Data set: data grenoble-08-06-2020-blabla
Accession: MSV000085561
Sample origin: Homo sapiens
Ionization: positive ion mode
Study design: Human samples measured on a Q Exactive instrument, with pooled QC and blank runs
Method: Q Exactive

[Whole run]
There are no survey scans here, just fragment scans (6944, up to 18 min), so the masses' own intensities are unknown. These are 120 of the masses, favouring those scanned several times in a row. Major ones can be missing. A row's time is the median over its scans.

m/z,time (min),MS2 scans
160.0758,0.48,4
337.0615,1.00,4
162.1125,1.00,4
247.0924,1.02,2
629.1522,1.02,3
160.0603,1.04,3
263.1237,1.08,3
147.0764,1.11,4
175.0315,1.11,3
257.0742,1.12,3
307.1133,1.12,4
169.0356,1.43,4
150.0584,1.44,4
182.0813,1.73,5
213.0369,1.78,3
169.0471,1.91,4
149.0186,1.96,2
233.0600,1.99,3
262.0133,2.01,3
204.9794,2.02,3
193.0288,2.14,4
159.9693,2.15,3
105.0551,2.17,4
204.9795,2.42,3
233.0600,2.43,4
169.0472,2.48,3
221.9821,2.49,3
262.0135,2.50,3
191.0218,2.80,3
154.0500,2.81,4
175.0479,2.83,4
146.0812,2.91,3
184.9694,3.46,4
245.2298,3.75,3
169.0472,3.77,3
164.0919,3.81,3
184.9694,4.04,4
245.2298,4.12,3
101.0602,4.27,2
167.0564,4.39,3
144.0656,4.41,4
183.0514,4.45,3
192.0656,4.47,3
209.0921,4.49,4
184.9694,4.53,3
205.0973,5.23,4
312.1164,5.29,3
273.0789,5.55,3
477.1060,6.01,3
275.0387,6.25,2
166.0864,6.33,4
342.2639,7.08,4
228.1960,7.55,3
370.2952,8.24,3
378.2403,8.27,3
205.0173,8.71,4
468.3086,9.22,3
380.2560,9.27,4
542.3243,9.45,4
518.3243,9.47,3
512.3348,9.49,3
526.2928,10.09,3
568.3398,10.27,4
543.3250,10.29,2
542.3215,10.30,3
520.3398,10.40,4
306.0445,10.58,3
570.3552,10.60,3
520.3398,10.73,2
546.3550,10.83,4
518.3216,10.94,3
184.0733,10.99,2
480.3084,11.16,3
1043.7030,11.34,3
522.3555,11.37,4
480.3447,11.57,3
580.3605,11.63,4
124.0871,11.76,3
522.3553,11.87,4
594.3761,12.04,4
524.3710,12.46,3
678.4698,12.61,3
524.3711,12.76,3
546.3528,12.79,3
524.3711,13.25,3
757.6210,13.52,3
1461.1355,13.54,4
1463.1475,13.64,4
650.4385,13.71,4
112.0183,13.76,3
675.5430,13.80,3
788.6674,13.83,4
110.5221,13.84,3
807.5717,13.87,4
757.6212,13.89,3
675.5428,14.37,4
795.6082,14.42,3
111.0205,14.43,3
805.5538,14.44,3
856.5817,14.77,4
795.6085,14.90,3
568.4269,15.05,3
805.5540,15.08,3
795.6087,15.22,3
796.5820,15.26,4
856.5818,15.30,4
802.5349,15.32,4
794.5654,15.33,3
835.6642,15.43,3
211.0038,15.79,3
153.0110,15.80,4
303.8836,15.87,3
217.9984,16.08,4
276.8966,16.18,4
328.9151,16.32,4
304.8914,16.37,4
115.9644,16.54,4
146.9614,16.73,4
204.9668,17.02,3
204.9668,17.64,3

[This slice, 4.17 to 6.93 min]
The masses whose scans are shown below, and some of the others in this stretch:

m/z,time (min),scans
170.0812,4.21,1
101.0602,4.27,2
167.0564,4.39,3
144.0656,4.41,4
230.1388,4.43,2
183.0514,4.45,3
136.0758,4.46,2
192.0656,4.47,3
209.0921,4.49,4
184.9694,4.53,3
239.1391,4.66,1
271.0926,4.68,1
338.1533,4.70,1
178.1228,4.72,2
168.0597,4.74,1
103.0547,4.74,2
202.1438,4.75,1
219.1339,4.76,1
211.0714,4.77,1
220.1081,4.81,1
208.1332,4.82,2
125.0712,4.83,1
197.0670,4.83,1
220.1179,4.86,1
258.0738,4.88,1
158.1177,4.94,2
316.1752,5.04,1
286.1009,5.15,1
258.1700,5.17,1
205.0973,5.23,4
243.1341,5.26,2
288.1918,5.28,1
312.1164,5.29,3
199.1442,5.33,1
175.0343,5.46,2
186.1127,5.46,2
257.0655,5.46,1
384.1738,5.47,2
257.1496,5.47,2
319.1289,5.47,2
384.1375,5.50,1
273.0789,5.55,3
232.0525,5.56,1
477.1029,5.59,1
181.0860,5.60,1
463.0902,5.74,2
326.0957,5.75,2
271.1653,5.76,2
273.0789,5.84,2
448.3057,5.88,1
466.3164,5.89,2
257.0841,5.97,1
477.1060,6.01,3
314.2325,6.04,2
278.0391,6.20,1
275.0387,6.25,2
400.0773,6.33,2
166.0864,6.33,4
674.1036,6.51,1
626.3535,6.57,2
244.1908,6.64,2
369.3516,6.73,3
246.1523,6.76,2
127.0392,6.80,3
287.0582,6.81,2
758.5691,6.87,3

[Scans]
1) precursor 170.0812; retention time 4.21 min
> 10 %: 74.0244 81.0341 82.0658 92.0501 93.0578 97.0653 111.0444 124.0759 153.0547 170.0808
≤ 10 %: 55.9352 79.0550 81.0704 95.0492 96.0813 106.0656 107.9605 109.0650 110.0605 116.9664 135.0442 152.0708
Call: Likely formula C8H11NO3 ([M+H]+, ion C8H12NO3+). Estimated probability 0.96. Likely class: Carboxylic acids and derivatives.
Possible structures for C8H11NO3 [M+H]+ (probability): 2-amino-3-(5-methylfuran-2-yl)propanoic acid, Cc1ccc(CC(N)C(=O)O)o1 (31%) | 2-amino-3-(2-methylfuran-3-yl)propanoic acid, Cc1occc1CC(N)C(=O)O (10%) | something else (59%)

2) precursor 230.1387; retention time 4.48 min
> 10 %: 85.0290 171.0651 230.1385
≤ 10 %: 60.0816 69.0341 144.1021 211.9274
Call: Peaks explained: 171.0651 C8H11O4+, 85.0290 C4H5O2+, 69.0341 C4H5O+, 60.0816 C3H10N+. Level 3: CAR 4:1 | C11H19NO4 | [M+H]+. The chain is known only by its carbons and double bonds.

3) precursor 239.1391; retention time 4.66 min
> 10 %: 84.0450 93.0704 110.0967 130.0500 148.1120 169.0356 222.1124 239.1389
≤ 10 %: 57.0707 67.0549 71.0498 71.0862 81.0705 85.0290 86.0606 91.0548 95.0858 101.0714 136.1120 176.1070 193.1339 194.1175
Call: Assigned product ions: 222.1124 C12H16NO3+, 130.0500 C5H8NO3+. The ion is C12H19N2O3+. Estimated probability 0.99.

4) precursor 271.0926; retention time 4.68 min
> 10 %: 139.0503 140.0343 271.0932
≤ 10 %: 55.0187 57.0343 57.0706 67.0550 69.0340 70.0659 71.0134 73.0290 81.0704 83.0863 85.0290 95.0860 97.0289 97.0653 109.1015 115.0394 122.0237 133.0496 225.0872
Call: Assigned product ions: 140.0343 C6H6NO3+, 139.0503 C6H7N2O2+. Likely formula C11H14N2O6 ([M+H]+, ion C11H15N2O6+). Estimated probability 0.85.
Possible structures for C11H14N2O6 [M+H]+ (probability): 1 Beta-ribofuranosylpyridin-4-one 3-carboxamide, NC(=O)c1cn(C2OC(CO)C(O)C2O)ccc1=O (12%) | NC(=O)c1cccn(C2OC(CO)C(O)C2O)c1=O (6%) | something else (82%)

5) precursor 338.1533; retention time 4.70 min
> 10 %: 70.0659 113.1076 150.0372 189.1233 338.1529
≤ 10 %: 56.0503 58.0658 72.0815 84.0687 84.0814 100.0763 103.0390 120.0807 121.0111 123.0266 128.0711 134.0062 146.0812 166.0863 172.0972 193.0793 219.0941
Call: Assigned ions: 189.1233 C8H17N2O3+, 150.0372 C8H8NS+, 123.0266 C7H7S+, 113.1076 C6H13N2+, 84.0814 C5H10N+, 70.0659 C4H8N+. Likely formula C16H23N3O3S ([M+H]+, ion C16H24N3O3S+). Estimated probability 0.94.

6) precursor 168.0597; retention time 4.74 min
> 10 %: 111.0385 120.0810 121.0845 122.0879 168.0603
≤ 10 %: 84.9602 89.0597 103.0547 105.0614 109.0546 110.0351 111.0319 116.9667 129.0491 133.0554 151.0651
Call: Best ion formula, uncertain: C6H7N4O2+. What was isolated is the M+1 isotope of that ion.

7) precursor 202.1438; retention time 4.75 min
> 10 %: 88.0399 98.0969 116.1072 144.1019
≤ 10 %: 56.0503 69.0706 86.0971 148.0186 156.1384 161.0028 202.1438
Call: Fragment formulas: 144.1019 C7H14NO2+, 116.1072 C6H14NO+, 98.0969 C6H12N+. Likely formula C10H19NO3 ([M+H]+, ion C10H20NO3+). Estimated probability 0.99.
Possible structures for C10H19NO3 [M+H]+ (probability): CCC(C)C(NCCC(C)=O)C(=O)O (in silico) (20%) | CC(=O)CC(C)NC(C(=O)O)C(C)C (8%) | something else (72%)

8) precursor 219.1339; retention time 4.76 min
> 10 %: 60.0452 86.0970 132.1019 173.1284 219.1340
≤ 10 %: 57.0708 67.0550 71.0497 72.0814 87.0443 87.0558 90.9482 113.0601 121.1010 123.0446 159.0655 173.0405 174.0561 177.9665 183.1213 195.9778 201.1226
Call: Assigned product ions: 132.1019 C6H14NO2+, 60.0452 C2H6NO+. Serylleucine, C9H18N2O4, [M+H]+, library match (level 2). SMILES CC(C)CC(NC(=O)C(N)CO)C(=O)O A positional isomer or stereoisomer could give the same spectrum.

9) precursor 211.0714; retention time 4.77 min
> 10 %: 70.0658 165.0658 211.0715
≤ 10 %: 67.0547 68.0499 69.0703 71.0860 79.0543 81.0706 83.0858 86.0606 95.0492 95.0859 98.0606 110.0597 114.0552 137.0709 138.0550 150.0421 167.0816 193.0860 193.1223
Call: Fragment formulas: 165.0658 C8H9N2O2+, 114.0552 C5H8NO2+, 98.0606 C5H8NO+, 86.0606 C4H8NO+, 70.0658 C4H8N+. Likely formula C9H10N2O4 ([M+H]+, ion C9H11N2O4+). Estimated probability 0.94.

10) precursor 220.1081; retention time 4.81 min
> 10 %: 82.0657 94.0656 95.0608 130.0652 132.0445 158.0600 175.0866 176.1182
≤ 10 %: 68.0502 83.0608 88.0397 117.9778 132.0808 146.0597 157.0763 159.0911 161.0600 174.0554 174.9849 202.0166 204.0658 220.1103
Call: Fragment formulas: 176.1182 C10H14N3+, 175.0866 C10H11N2O+, 95.0608 C5H7N2+. Likely formula C11H13N3O2 ([M+H]+, ion C11H14N3O2+). Estimated probability 0.91.

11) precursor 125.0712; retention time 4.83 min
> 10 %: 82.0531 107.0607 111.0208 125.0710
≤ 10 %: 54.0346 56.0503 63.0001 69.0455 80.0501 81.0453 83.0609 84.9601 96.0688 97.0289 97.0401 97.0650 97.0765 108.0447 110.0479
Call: Peaks explained: 107.0607 C6H7N2+, 97.0765 C5H9N2+, 83.0609 C4H7N2+, 81.0453 C4H5N2+. The ion is C6H9N2O+. Estimated probability 0.92.
Possible structures for C6H8N2O [M+H]+ (probability): 1-(1H-imidazol-5-yl)propan-2-one, CC(=O)Cc1cnc[nH]1 (6%) | 3-(1H-imidazol-5-yl)propanal, O=CCCc1cnc[nH]1 (5%) | 2-(1H-pyrrol-2-ylamino)acetaldehyde, O=CCNc1ccc[nH]1 (3%) | something else (86%)

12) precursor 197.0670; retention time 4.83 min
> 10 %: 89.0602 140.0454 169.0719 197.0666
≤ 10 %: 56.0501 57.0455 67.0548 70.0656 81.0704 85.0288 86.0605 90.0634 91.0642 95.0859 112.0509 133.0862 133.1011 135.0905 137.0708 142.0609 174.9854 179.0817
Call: Losses from the precursor: CO to 169.0719. Peaks explained: 169.0719 C6H9N4O2+, 140.0454 C5H6N3O2+, 112.0509 C4H6N3O+. Likely formula C7H8N4O3 ([M+H]+, ion C7H9N4O3+). Estimated probability 0.77.
Possible structures for C7H8N4O3 [M+H]+ (probability): 1,3-dimethyluric acid, Cn1c(=O)c2[nH]c(=O)[nH]c2n(C)c1=O (33%) | 1,9-dimethyluric acid, Cn1c(=O)[nH]c2c([nH]c(=O)n2C)c1=O (9%) | 1,7-dimethyluric acid, Cn1c(=O)[nH]c2[nH]c(=O)n(C)c2c1=O (3%) | 3,9-dimethyl-4H-purine-2,6,8-trione, CN1C(=O)N=C2C(=O)NC(=O)N(C)C21 (3%) | something else (52%)

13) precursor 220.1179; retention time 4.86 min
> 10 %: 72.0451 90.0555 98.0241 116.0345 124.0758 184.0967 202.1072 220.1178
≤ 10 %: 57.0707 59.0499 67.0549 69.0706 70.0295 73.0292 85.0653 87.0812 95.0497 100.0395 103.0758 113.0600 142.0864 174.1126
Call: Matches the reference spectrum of pantothenic acid. Formula C9H17NO5, ion [M+H]+, structure C(O)C(C)(C)C(O)C(=O)NCCC(=O)O.

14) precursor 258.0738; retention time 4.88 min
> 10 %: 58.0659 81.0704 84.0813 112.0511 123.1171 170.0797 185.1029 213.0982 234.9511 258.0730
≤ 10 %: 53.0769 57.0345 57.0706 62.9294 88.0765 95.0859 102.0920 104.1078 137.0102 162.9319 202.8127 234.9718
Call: Comes out with scan 13, and the two masses fit one molecule, C9H17NO5, as [M+H]+ there and [M+K]+ here. From this scan alone: Fragments with one fitting formula: 112.0511 C4H6N3O+, 102.0920 C5H12NO+, 95.0859 C7H11+, 84.0813 C5H10N+, 81.0704 C6H9+. Formula: undetermined. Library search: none.

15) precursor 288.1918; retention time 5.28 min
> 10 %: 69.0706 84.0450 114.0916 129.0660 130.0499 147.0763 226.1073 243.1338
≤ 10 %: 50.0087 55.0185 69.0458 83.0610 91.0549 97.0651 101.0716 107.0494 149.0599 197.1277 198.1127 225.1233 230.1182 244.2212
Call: Losses from the precursor: C2H7N to 243.1338. Fragments with one fitting formula: 130.0499 C5H8NO3+, 129.0660 C5H9N2O2+, 114.0916 C6H12NO+, 84.0450 C4H6NO+, 69.0706 C5H9+. Formula: undetermined. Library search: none.

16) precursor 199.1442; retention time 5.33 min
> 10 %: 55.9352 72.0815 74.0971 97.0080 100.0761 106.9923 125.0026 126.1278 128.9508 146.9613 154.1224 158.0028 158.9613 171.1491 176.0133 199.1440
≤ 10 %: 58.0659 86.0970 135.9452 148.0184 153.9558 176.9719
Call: Losses from the precursor: CO to 171.1491, CH3NO to 154.1224. Fragment formulas: 171.1491 C9H19N2O+, 126.1278 C8H16N+, 74.0971 C4H12N+, 72.0815 C4H10N+. Best ion formula, uncertain: C10H19N2O2+. Some main peaks are unassigned, so the spectrum may be mixed.

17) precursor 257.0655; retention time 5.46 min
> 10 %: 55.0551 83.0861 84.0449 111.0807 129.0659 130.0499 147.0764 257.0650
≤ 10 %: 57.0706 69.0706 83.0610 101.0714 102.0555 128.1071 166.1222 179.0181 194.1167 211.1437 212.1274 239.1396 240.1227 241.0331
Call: Losses from the precursor: C6H6 to 179.0181. Fragments with one fitting formula: 111.0807 C7H11O+, 101.0714 C4H9N2O+, 84.0449 C4H6NO+, 83.0861 C6H11+, 83.0610 C4H7N2+. Formula: undetermined. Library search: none.

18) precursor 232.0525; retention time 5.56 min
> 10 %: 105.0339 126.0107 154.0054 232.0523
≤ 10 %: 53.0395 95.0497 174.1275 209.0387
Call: Losses from the precursor: C6H6 to 154.0054. Fragment formulas: 154.0054 C7H5ClNO+, 126.0107 C6H5ClN+, 105.0339 C7H5O+. [M+H]+ of C13H10ClNO; a weak lead is 2-Amino-5-chlorobenzophenone, Nc1ccc(Cl)cc1C(=O)c1ccccc1 or something close to it. Estimated probability 0.52.
Possible structures for C13H10ClNO [M+H]+ (probability): 2-Amino-5-chlorobenzophenone, Nc1ccc(Cl)cc1C(=O)c1ccccc1 (45%) | (2-amino-4-chlorophenyl)-phenylmethanone, Nc1cc(Cl)ccc1C(=O)c1ccccc1 (4%) | something else (51%)

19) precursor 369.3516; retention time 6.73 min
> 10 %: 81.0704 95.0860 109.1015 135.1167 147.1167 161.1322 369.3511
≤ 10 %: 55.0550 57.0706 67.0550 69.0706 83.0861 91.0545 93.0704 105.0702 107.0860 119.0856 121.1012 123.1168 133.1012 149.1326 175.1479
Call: Peaks explained: 147.1167 C11H15+, 109.1015 C8H13+, 81.0704 C6H9+. The ion is C27H45+. Estimated probability 1.00.
Possible structures (probability): Cholestan-3-One, CC(C)CCCC(C)C1CCC2C3CCC4CC(=O)CCC4(C)C3CCC12C as [M+H-H2O]+ (18%) | 5-beta-cholestan-3-beta,6-beta-diol, CC(C)CCCC(C)C1CCC2C3CC(O)C4CC(O)CCC4(C)C3CCC12C as [M+H-2H2O]+ (7%) | 5beta-cholestane-3alpha,7alpha-diol, CC(C)CCCC(C)C1CCC2C3C(O)CC4CC(O)CCC4(C)C3CCC12C as [M+H-2H2O]+ (6%) | 5alpha-Hydroxycholesterol, CC(C)CCCC(C)C1CCC2C3CCC4(O)CC(O)CCC4(C)C3CCC12C as [M+H-2H2O]+ (6%) | CC(C)CCCC(C)C1CCC2C3CCC4CC(O)CC(O)C4(C)C3CCC12C as [M+H-2H2O]+ (5%) | something else (58%)

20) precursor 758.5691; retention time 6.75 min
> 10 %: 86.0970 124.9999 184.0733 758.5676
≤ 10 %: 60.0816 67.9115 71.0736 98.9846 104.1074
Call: Peaks explained: 184.0733 C5H15NO4P+, 86.0970 C5H12N+. phosphatidylcholine; PC 34:2; C42H80NO8P; [M+H]+. Sum composition; the individual chains are not resolved.

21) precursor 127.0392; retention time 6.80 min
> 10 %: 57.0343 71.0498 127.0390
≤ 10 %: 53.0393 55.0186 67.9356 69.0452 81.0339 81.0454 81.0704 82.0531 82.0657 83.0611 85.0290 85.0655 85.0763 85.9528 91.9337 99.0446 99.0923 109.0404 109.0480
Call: Assigned product ions: 71.0498 C4H7O+, 57.0343 C3H5O+, 55.0186 C3H3O+. The ion is C6H7O3+. Estimated probability 1.00.

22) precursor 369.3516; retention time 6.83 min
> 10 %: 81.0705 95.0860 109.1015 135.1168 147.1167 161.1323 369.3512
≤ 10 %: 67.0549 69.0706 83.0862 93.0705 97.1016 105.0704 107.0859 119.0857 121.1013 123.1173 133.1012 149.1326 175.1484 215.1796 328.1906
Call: Peaks explained: 147.1167 C11H15+, 81.0705 C6H9+. The ion is C27H45+. Estimated probability 1.00.
Possible structures (probability): Cholestan-3-One, CC(C)CCCC(C)C1CCC2C3CCC4CC(=O)CCC4(C)C3CCC12C as [M+H-H2O]+ (18%) | 5-beta-cholestan-3-beta,6-beta-diol, CC(C)CCCC(C)C1CCC2C3CC(O)C4CC(O)CCC4(C)C3CCC12C as [M+H-2H2O]+ (7%) | 5beta-cholestane-3alpha,7alpha-diol, CC(C)CCCC(C)C1CCC2C3C(O)CC4CC(O)CCC4(C)C3CCC12C as [M+H-2H2O]+ (6%) | 5alpha-Hydroxycholesterol, CC(C)CCCC(C)C1CCC2C3CCC4(O)CC(O)CCC4(C)C3CCC12C as [M+H-2H2O]+ (6%) | CC(C)CCCC(C)C1CCC2C3CCC4CC(O)CC(O)C4(C)C3CCC12C as [M+H-2H2O]+ (5%) | something else (58%)

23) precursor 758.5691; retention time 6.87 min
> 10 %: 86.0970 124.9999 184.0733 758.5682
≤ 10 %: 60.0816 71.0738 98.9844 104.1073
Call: Assigned ions: 184.0733 C5H15NO4P+, 124.9999 C2H6O4P+, 86.0970 C5H12N+, 60.0816 C3H10N+. PC 34:2, C42H80NO8P, [M+H]+; phosphatidylcholine by its class-specific fragments.

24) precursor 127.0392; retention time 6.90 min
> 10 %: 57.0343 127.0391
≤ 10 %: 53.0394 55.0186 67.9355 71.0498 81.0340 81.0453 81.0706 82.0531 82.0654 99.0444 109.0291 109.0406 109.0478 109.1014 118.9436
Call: Fragments: 99.0444 C5H7O2+, 71.0498 C4H7O+, 57.0343 C3H5O+, 55.0186 C3H3O+. The ion is C6H7O3+. Estimated probability 1.00.

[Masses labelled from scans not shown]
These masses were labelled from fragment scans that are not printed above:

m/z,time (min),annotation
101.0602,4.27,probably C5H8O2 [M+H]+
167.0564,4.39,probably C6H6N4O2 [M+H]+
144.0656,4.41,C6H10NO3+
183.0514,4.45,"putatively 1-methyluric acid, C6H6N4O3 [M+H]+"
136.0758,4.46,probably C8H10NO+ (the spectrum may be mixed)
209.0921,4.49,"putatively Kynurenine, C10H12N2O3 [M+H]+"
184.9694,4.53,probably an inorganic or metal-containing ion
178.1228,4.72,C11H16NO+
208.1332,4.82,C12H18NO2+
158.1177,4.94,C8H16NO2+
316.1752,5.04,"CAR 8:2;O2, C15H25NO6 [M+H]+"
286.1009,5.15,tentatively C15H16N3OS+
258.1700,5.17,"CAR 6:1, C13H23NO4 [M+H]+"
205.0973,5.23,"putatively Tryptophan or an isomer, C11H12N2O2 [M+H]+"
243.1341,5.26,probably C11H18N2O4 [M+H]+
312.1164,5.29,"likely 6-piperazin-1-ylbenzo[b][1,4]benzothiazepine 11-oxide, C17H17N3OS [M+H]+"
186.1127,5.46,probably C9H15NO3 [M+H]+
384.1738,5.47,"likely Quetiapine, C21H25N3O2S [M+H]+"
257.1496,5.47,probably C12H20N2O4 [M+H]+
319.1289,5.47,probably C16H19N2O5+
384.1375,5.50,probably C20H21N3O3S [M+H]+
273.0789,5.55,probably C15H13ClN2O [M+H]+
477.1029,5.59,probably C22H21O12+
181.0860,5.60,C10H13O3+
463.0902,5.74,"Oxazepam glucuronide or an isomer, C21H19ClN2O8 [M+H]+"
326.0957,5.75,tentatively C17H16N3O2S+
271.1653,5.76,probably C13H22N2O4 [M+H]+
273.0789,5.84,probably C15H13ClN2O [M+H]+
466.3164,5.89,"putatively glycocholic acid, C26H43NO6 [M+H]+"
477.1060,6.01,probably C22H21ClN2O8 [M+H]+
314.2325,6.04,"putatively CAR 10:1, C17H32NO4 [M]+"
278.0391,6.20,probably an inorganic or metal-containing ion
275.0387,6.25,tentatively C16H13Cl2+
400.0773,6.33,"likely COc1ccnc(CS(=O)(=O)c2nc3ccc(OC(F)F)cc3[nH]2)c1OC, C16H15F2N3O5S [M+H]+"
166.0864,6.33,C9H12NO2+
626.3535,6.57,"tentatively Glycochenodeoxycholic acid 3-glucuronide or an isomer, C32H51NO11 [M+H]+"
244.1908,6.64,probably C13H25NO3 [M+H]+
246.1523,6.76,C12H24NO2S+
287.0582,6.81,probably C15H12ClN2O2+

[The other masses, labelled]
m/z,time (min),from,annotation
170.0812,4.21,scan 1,probably C8H11NO3 [M+H]+
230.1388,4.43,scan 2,"CAR 4:1, C11H19NO4 [M+H]+"
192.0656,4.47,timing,probably [M+H-NH3]+ of the molecule that gives 209.0921 (putatively Kynurenine)
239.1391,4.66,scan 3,C12H19N2O3+
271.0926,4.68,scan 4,probably C11H14N2O6 [M+H]+
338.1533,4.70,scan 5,probably C16H23N3O3S [M+H]+
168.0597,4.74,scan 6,perhaps an isotope peak of C6H7N4O2+
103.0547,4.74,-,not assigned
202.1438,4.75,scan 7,probably C10H19NO3 [M+H]+
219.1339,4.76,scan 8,"putatively Serylleucine or an isomer, C9H18N2O4 [M+H]+"
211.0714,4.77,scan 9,probably C9H10N2O4 [M+H]+
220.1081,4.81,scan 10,probably C11H13N3O2 [M+H]+
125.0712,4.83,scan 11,C6H9N2O+
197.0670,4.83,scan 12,probably C7H8N4O3 [M+H]+
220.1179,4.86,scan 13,"putatively pantothenic acid, C9H17NO5 [M+H]+"
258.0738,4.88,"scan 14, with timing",probably [M+K]+ of the molecule that gives 220.1179 (putatively pantothenic acid)
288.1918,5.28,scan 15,not assigned
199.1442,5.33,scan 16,tentatively C10H19N2O2+ (the spectrum may be mixed)
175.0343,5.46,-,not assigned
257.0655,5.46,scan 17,not assigned
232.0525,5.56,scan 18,"tentatively 2-Amino-5-chlorobenzophenone or an isomer, C13H10ClNO [M+H]+"
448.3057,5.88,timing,probably [M+H-H2O]+ of the molecule that gives 466.3164 (putatively glycocholic acid)
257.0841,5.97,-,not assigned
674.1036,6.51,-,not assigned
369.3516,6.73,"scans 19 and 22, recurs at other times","C27H45+ (perhaps background, or a peak's tail)"
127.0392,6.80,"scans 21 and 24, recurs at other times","C6H7O3+ (perhaps background, or a peak's tail)"
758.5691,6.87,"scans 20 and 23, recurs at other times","PC 34:2, C42H80NO8P [M+H]+ (perhaps background, or a peak's tail)"

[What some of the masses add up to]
- At 4.49 min, 2 masses probably come from one molecule, putatively Kynurenine (C10H12N2O3): 209.0921 [M+H]+ and 192.0656 [M+H-NH3]+.
- At 4.86 min, 2 masses probably come from one molecule, putatively pantothenic acid (C9H17NO5): 220.1179 [M+H]+ and 258.0738 [M+K]+.
- At 5.89 min, 2 masses probably come from one molecule, putatively glycocholic acid (C26H43NO6): 466.3164 [M+H]+ and 448.3057 [M+H-H2O]+.